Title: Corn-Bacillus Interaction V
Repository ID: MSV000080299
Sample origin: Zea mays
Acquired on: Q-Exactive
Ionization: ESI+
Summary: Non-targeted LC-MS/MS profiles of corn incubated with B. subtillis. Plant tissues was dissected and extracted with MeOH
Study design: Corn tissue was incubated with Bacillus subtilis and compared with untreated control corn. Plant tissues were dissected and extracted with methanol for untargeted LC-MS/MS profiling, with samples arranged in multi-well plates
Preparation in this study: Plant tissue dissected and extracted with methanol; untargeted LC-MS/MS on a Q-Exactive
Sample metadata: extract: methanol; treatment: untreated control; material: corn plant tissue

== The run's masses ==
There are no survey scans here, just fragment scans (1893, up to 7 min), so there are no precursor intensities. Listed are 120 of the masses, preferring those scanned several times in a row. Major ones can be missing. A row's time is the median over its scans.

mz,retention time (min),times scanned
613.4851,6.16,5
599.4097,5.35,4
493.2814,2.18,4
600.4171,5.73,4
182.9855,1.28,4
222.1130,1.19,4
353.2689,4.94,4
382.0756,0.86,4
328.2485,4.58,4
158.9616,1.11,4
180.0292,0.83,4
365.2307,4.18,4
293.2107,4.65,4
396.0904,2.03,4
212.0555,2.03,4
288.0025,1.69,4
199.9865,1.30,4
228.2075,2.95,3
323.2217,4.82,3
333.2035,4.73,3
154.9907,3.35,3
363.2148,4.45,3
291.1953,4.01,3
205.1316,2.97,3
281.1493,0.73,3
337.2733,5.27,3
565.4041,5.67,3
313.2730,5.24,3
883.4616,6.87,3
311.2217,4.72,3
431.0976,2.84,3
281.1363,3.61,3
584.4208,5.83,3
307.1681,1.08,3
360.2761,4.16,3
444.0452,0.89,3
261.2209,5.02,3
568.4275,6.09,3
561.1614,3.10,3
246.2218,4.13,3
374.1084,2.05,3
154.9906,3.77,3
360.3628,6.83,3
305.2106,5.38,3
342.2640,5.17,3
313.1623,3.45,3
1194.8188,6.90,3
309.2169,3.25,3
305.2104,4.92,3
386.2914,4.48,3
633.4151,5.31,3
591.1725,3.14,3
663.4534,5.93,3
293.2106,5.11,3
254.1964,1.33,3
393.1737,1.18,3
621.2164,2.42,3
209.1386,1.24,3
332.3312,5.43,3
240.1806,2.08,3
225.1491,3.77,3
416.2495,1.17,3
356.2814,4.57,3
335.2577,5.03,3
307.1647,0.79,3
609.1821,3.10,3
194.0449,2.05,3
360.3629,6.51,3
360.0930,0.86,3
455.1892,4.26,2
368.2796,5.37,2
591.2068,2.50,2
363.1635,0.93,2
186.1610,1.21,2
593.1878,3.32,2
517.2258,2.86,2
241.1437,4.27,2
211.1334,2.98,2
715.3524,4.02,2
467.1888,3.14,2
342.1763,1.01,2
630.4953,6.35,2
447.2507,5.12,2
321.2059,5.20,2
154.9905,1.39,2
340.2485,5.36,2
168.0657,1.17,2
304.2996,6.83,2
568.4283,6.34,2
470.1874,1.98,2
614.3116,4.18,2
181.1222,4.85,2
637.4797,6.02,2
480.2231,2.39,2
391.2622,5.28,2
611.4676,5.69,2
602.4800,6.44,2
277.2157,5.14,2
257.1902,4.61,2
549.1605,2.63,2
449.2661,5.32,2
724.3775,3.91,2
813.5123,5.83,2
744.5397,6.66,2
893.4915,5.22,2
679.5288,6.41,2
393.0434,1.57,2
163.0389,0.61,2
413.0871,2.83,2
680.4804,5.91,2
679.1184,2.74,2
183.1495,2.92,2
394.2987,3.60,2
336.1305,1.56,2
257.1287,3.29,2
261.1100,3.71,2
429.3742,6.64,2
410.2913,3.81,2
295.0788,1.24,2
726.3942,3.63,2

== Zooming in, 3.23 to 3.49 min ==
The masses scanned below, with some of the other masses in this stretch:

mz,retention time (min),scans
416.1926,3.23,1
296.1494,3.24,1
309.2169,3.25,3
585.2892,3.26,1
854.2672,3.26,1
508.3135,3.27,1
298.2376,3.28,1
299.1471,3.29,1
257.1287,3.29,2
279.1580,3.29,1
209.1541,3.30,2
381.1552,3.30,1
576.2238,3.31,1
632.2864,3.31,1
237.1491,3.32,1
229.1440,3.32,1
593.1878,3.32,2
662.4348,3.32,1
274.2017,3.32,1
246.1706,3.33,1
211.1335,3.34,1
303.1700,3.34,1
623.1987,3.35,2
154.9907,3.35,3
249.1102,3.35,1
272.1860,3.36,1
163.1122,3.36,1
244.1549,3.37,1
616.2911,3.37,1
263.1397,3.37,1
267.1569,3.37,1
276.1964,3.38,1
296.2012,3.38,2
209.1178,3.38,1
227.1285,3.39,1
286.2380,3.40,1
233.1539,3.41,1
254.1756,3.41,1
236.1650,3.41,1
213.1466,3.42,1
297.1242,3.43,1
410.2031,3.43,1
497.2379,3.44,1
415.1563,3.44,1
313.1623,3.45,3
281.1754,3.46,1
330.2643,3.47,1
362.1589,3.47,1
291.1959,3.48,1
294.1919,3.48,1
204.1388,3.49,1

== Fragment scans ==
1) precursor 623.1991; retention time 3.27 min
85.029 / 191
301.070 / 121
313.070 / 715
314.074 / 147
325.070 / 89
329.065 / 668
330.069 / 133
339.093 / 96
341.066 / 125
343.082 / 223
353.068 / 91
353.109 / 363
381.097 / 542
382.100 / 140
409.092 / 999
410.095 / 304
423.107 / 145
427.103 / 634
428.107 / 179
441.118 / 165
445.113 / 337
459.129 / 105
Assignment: Likely formula C29H34O15 ([M+H]+, ion C29H35O15+). Confidence 0.92.
Peak formulas, by exact mass: 85.029 C4H5O2+; 301.070 C16H13O6+; 313.070 C17H13O6+; 325.070 C18H13O6+; 329.065 C17H13O7+; 339.093 C12H19O11+; 341.066 C18H13O7+; 343.082 C18H15O7+; 353.109 C13H21O11+; 381.097 C21H17O7+; 427.103 C22H19O9+; 441.118 C23H21O9+; 445.113 C22H21O10+; 459.129 C23H23O10+

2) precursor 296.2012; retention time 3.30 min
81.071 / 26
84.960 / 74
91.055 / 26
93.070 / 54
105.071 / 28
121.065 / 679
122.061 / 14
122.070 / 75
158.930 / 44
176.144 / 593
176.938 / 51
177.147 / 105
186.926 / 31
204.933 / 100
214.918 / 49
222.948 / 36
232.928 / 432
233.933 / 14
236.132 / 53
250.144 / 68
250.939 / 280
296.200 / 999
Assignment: Best ion formula, uncertain: C20H26NO+. Confidence 0.81.
Peak formulas, by exact mass: 93.070 C7H9+; 121.065 C8H9O+; 176.144 C12H18N+; 296.200 precursor

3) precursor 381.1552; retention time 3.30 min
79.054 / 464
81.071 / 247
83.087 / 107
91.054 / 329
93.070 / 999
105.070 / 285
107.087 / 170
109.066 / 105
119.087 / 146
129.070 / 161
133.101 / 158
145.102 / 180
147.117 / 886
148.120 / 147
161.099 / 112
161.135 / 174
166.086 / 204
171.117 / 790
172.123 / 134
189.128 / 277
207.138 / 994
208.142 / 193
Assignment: Best ion formula, uncertain: C19H25O8+. Confidence 0.77.
Peak formulas, by exact mass: 79.054 C6H7+; 81.071 C6H9+; 83.087 C6H11+; 91.054 C7H7+; 93.070 C7H9+; 105.070 C8H9+; 129.070 C10H9+; 133.101 C10H13+; 145.102 C11H13+; 147.117 C11H15+; 171.117 C13H15+; 189.128 C13H17O+; 207.138 C13H19O2+

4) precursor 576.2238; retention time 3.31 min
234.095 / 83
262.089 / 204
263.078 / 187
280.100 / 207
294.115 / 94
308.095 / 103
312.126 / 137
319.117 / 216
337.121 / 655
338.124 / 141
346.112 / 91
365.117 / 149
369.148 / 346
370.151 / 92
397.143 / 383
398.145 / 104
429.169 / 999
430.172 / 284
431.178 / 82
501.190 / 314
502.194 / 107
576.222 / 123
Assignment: Neutral losses: C2H5NO2 to 501.190.

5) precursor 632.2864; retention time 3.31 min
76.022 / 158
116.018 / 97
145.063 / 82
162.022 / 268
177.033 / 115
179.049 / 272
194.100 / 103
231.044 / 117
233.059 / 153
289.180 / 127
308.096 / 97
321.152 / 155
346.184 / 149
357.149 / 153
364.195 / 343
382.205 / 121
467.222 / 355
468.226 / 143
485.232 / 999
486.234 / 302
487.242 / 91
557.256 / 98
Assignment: Likely formula C28H45N3O11S ([M+H]+, ion C28H46N3O11S+). Confidence 0.79. Likely class: Carboxylic acids and derivatives. A better scan would help confirm this.
Peak formulas, by exact mass: 76.022 C2H6NS+; 162.022 C5H8NO3S+; 194.100 C11H16NS+; 289.180 C18H25O3+; 308.096 C15H18NO4S+; 321.152 C18H25O3S+; 364.195 C20H30NO3S+; 382.205 C20H32NO4S+; 485.232 C23H37N2O7S+

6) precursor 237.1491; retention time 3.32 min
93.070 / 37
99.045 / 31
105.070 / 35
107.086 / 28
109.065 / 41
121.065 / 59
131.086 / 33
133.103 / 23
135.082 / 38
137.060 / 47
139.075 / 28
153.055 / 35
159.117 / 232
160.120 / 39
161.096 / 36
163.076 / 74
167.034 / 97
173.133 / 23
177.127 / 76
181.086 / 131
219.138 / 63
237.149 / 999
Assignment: Likely formula C14H20O3 ([M+H]+, ion C14H21O3+). Confidence 0.87.
Peak formulas, by exact mass: 93.070 C7H9+; 99.045 C5H7O2+; 105.070 C8H9+; 107.086 C8H11+; 109.065 C7H9O+; 121.065 C8H9O+; 131.086 C10H11+; 137.060 C8H9O2+; 139.075 C8H11O2+ loss of C6H10O; 153.055 C8H9O3+ loss of C6H12; 159.117 C12H15+ loss of C2H6O3; 161.096 C11H13O+ loss of C3H8O2; 163.076 C10H11O2+ loss of C4H10O; 173.133 C13H17+ loss of CH2O2 + H2O; 177.127 C12H17O+ loss of C2H4O2; 181.086 C10H13O3+ loss of C4H8; 219.138 C14H19O2+ loss of H2O; 237.149 precursor

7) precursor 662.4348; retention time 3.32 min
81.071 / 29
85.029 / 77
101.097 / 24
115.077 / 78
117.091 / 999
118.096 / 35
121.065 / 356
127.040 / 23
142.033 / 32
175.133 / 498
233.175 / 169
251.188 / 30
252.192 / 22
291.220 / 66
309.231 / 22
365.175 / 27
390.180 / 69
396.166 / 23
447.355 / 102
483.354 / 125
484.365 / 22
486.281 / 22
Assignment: Fragments with one fitting formula: 121.065 C8H9O+, 117.091 C6H13O2+.

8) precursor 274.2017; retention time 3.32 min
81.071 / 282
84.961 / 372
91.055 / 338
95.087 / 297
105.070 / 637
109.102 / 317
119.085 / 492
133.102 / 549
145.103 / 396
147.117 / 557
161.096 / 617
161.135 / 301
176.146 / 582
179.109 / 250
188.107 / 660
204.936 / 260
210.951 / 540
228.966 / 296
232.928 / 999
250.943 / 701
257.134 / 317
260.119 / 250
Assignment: Best ion formula, uncertain: C14H28NO4+. A better scan would help confirm this. Much of the strong signal is not assigned to this ion.

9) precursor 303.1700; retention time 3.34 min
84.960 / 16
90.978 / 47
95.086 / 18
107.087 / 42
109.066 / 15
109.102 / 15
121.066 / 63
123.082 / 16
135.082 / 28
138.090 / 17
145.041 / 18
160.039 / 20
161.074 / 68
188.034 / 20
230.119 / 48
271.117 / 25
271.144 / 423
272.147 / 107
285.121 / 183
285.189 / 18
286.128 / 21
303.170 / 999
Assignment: Best ion formula, uncertain: C17H23N2O3+. A better scan would help confirm this.

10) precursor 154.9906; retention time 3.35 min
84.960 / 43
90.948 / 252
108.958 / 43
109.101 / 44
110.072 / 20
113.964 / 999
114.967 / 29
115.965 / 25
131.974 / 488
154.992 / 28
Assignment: Likely inorganic or metal-containing ion. Confidence 0.80.

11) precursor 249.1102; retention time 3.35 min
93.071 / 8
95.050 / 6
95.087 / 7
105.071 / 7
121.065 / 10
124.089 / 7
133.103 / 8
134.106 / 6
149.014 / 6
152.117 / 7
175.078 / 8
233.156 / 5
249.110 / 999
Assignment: Best ion formula, uncertain: C12H18NaO4+. A better scan would help confirm this.

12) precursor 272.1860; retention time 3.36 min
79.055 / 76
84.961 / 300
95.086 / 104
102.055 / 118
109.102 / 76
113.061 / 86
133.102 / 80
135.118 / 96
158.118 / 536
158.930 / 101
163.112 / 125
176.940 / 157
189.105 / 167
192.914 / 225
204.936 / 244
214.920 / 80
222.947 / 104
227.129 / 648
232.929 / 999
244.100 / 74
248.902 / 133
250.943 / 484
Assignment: Best ion formula, uncertain: C14H26NO4+. Much of the strong signal is not assigned to this ion.

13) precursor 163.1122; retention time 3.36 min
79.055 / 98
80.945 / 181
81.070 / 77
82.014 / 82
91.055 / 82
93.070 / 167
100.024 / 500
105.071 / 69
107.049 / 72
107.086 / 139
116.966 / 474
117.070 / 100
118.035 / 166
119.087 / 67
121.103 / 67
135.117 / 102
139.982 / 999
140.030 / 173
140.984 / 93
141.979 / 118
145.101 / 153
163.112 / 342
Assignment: Composition C11H15O+; not identified further. Much of the strong signal is not assigned to this ion.

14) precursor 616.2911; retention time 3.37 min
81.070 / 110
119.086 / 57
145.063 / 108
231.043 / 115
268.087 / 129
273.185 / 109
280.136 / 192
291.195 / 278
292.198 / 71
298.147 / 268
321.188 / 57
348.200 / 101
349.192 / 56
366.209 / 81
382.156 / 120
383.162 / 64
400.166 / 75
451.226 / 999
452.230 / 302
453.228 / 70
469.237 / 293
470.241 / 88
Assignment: Best ion formula, uncertain: C28H46N3O10S+. Another ion of the same compound would help confirm this. Confidence 0.63.
Peak formulas, by exact mass: 81.070 C6H9+; 119.086 C9H11+; 145.063 C8H7N3+•; 268.087 C18H10N3+; 273.185 C18H25O2+; 280.136 C15H22NO2S+; 291.195 C18H27O3+; 298.147 C15H24NO3S+; 321.188 C19H29O2S+; 348.200 C20H30NO2S+; 366.209 C20H32NO3S+; 382.156 C18H26N2O5S+•; 383.162 C18H27N2O5S+; 451.226 C23H35N2O5S+; 469.237 C23H37N2O6S+

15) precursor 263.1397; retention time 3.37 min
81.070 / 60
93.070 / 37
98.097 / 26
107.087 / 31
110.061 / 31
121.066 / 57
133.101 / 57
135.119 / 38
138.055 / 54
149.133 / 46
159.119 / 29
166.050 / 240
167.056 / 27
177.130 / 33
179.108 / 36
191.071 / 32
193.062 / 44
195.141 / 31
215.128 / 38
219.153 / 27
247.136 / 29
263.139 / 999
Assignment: Likely formula C14H18N2O3 ([M+H]+, ion C14H19N2O3+). Confidence 0.74.
Peak formulas, by exact mass: 81.070 C6H9+; 93.070 C7H9+; 98.097 C6H12N+; 133.101 C10H13+; 138.055 C7H8NO2+; 149.133 C11H17+; 166.050 C8H8NO3+ loss of C6H11N; 179.108 C11H15O2+ loss of C3H4N2O; 191.071 C11H11O3+ loss of C3H8N2; 193.062 C9H9N2O3+ loss of C5H10; 263.139 precursor
Possible structures for C14H18N2O3 [M+H]+ (probability): Methohexital, C=CCC1(C(C)C#CCC)C(=O)NC(=O)N(C)C1=O, p=49%; other, p=51%

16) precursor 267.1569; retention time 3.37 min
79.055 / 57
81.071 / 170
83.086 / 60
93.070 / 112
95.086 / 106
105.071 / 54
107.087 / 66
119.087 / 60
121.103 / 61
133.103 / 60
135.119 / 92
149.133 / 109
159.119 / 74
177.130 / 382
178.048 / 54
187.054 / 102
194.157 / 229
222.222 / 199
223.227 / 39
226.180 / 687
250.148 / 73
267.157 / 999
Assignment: Best ion formula, uncertain: C13H24NaO4+.

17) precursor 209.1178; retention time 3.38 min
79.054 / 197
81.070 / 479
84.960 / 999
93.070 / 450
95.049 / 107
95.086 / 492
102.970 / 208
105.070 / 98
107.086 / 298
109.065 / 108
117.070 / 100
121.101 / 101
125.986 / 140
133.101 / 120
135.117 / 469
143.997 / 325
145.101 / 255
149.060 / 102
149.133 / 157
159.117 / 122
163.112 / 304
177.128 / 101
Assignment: Composition C12H17O3+; not identified further. Confidence 1.00.
Peak formulas, by exact mass: 79.054 C6H7+; 81.070 C6H9+; 93.070 C7H9+; 95.049 C6H7O+; 95.086 C7H11+; 105.070 C8H9+; 107.086 C8H11+; 109.065 C7H9O+; 117.070 C9H9+ loss of C3H8O3; 121.101 C9H13+ loss of C3H4O3; 133.101 C10H13+ loss of C2H4O3; 135.117 C10H15+ loss of C2H2O3; 145.101 C11H13+ loss of CH2O2 + H2O; 149.060 C9H9O2+ loss of C3H8O; 163.112 C11H15O+ loss of CH2O2

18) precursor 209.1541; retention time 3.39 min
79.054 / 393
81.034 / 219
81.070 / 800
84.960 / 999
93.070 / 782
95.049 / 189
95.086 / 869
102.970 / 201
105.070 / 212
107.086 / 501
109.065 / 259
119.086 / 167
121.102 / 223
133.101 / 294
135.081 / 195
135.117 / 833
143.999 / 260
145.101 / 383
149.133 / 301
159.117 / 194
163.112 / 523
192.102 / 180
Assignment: Composition C13H21O2+; not identified further. Confidence 1.00.
Peak formulas, by exact mass: 79.054 C6H7+; 81.034 C5H5O+; 81.070 C6H9+; 93.070 C7H9+; 95.049 C6H7O+; 95.086 C7H11+; 105.070 C8H9+; 107.086 C8H11+; 109.065 C7H9O+; 119.086 C9H11+ loss of C4H10O2; 121.102 C9H13+ loss of C4H8O2; 133.101 C10H13+ loss of C3H8O2; 135.081 C9H11O+ loss of C4H10O; 135.117 C10H15+ loss of C3H6O2; 145.101 C11H13+; 149.133 C11H17+ loss of C2H4O2; 159.117 C12H15+; 163.112 C11H15O+ loss of C2H6O

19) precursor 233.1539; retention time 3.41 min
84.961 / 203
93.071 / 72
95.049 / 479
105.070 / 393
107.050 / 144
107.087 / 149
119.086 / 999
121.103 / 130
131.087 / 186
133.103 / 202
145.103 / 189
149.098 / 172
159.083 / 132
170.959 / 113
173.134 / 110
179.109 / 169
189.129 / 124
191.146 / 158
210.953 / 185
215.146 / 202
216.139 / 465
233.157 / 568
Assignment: Fragments with one fitting formula: 119.086 C9H11+, 105.070 C8H9+, 95.049 C6H7O+, 93.071 C7H9+.

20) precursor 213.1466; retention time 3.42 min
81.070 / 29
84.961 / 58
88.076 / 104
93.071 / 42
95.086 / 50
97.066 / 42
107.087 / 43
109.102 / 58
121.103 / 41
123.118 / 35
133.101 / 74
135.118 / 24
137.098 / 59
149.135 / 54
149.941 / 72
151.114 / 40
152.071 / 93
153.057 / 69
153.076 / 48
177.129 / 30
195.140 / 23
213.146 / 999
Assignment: Unassigned.

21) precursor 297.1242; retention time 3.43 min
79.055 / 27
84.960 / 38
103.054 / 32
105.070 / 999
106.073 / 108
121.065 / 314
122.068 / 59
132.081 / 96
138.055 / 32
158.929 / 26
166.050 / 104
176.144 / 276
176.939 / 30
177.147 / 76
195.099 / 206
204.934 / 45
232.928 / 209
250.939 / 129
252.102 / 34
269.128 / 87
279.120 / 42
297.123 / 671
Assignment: Best ion formula, uncertain: C17H17N2O3+. Confidence 0.83.
Peak formulas, by exact mass: 105.070 C8H9+; 121.065 C8H9O+; 132.081 C9H10N+; 166.050 C8H8NO3+; 269.128 C16H17N2O2+ loss of CO; 297.123 precursor
Possible structures (probability): CCc1cc(=O)oc2nc(CCc3ccccc3)[nH]c(=O)c12 as [M+H]+, p=5%; COc1cc2c(cc1O)N=CC1CC3C=CC=CC3N1C2=O as [M+H]+, p=4%; O=C(O)C1=CC(=CC=NCCc2ccccc2)CC(C(=O)O)N1 as [M+H-H2O]+, p=4%; other, p=87%

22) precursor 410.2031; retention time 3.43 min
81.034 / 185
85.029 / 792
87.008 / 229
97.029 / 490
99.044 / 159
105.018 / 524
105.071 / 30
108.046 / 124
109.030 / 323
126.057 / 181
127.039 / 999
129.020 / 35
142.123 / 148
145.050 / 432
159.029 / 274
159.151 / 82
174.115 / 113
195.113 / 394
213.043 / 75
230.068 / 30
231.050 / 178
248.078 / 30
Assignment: Likely formula C17H28O10 ([M+NH4]+, ion C17H32NO10+). Confidence 0.90.
Peak formulas, by exact mass: 81.034 C5H5O+; 85.029 C4H5O2+; 87.008 C3H3O3+; 97.029 C5H5O2+; 99.044 C5H7O2+; 105.018 C3H5O4+; 127.039 C6H7O3+; 145.050 C6H9O4+; 159.029 C6H7O5+
Possible structures for C17H28O10 [M+NH4]+ (probability): CCCCCCCC(=O)OC1OC(COC(=O)CC(=O)O)C(O)C(O)C1O (in silico), p=19%; other, p=81%

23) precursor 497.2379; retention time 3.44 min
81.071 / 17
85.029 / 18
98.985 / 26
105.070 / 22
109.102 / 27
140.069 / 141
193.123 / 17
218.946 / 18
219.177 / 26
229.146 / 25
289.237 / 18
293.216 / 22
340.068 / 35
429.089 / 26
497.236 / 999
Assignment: Fragments with one fitting formula: 109.102 C8H13+, 105.070 C8H9+, 85.029 C4H5O2+, 81.071 C6H9+.

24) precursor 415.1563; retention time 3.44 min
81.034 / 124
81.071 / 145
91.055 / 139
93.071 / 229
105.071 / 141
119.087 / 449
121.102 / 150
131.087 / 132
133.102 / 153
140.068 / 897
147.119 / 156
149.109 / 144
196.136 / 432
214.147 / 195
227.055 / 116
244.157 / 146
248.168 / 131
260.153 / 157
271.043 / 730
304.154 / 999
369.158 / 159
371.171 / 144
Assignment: Fragments with one fitting formula: 133.102 C10H13+, 121.102 C9H13+, 93.071 C7H9+, 81.034 C5H5O+.

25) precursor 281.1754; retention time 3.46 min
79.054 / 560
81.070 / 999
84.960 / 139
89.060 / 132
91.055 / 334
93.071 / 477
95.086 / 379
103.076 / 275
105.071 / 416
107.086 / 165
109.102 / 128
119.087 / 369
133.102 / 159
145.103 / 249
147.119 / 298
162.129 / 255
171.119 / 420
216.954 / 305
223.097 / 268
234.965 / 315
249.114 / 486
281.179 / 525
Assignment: Fragments with one fitting formula: 109.102 C8H13+, 107.086 C8H11+, 105.071 C8H9+, 95.086 C7H11+, 91.055 C7H7+, 89.060 C4H9O2+, 81.070 C6H9+, 79.054 C6H7+.

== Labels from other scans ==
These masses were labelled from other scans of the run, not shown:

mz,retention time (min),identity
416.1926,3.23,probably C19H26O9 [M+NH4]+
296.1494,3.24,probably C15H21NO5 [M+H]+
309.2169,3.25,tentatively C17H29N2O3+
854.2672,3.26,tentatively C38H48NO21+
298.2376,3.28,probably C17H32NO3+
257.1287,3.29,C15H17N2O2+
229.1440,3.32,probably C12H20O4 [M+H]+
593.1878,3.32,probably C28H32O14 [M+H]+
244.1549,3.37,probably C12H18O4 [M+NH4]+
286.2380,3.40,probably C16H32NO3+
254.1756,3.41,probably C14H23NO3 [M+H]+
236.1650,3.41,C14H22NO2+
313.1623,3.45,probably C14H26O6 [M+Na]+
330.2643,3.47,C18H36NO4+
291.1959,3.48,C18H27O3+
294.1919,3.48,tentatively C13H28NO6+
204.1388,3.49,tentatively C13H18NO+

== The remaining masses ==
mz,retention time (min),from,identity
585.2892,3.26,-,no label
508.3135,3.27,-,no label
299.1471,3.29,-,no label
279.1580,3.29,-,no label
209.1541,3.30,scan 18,C13H21O2+
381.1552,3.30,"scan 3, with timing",probably [M+H-H2O]+ of the molecule that gives 416.1926 (C19H26O9)
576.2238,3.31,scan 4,no label
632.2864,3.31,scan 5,probably C28H45N3O11S [M+H]+
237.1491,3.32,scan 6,probably C14H20O3 [M+H]+
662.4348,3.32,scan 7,no label
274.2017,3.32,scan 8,tentatively C14H28NO4+ (the spectrum may be mixed)
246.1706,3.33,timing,probably [M+NH4]+ of the molecule that gives 229.1440 (C12H20O4)
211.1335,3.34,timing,probably [M+H-H2O]+ of the molecule that gives 229.1440 (C12H20O4)
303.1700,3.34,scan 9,tentatively C17H23N2O3+
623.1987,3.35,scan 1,probably C29H34O15 [M+H]+
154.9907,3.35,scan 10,probably an inorganic or metal-containing ion
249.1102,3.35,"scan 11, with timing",probably [M+Na]+ of the molecule that gives 244.1549 (C12H18O4)
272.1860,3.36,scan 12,tentatively C14H26NO4+ (the spectrum may be mixed)
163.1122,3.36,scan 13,probably C11H15O+ (the spectrum may be mixed)
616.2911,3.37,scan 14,tentatively C28H46N3O10S+
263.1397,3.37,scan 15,probably C14H18N2O3 [M+H]+
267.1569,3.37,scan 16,tentatively C13H24NaO4+
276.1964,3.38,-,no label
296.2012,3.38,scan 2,tentatively C20H26NO+
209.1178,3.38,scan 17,C12H17O3+
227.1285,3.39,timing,probably [M+H]+ of the molecule that gives 244.1549 (C12H18O4)
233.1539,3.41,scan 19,no label
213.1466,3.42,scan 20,no label
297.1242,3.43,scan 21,tentatively C17H17N2O3+
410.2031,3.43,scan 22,probably C17H28O10 [M+NH4]+
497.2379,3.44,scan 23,no label
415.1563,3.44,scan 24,no label
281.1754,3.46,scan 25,no label
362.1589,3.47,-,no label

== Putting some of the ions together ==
- At 3.23 min, 2 masses probably come from one molecule, C19H26O9: 416.1926 [M+NH4]+ and 381.1552 [M+H-H2O]+.
- At 3.32 min, 3 masses probably come from one molecule, C12H20O4: 229.1440 [M+H]+, 246.1706 [M+NH4]+ and 211.1335 [M+H-H2O]+.
- At 3.37 min, 3 masses probably come from one molecule, C12H18O4: 244.1549 [M+NH4]+, 227.1285 [M+H]+ and 249.1102 [M+Na]+.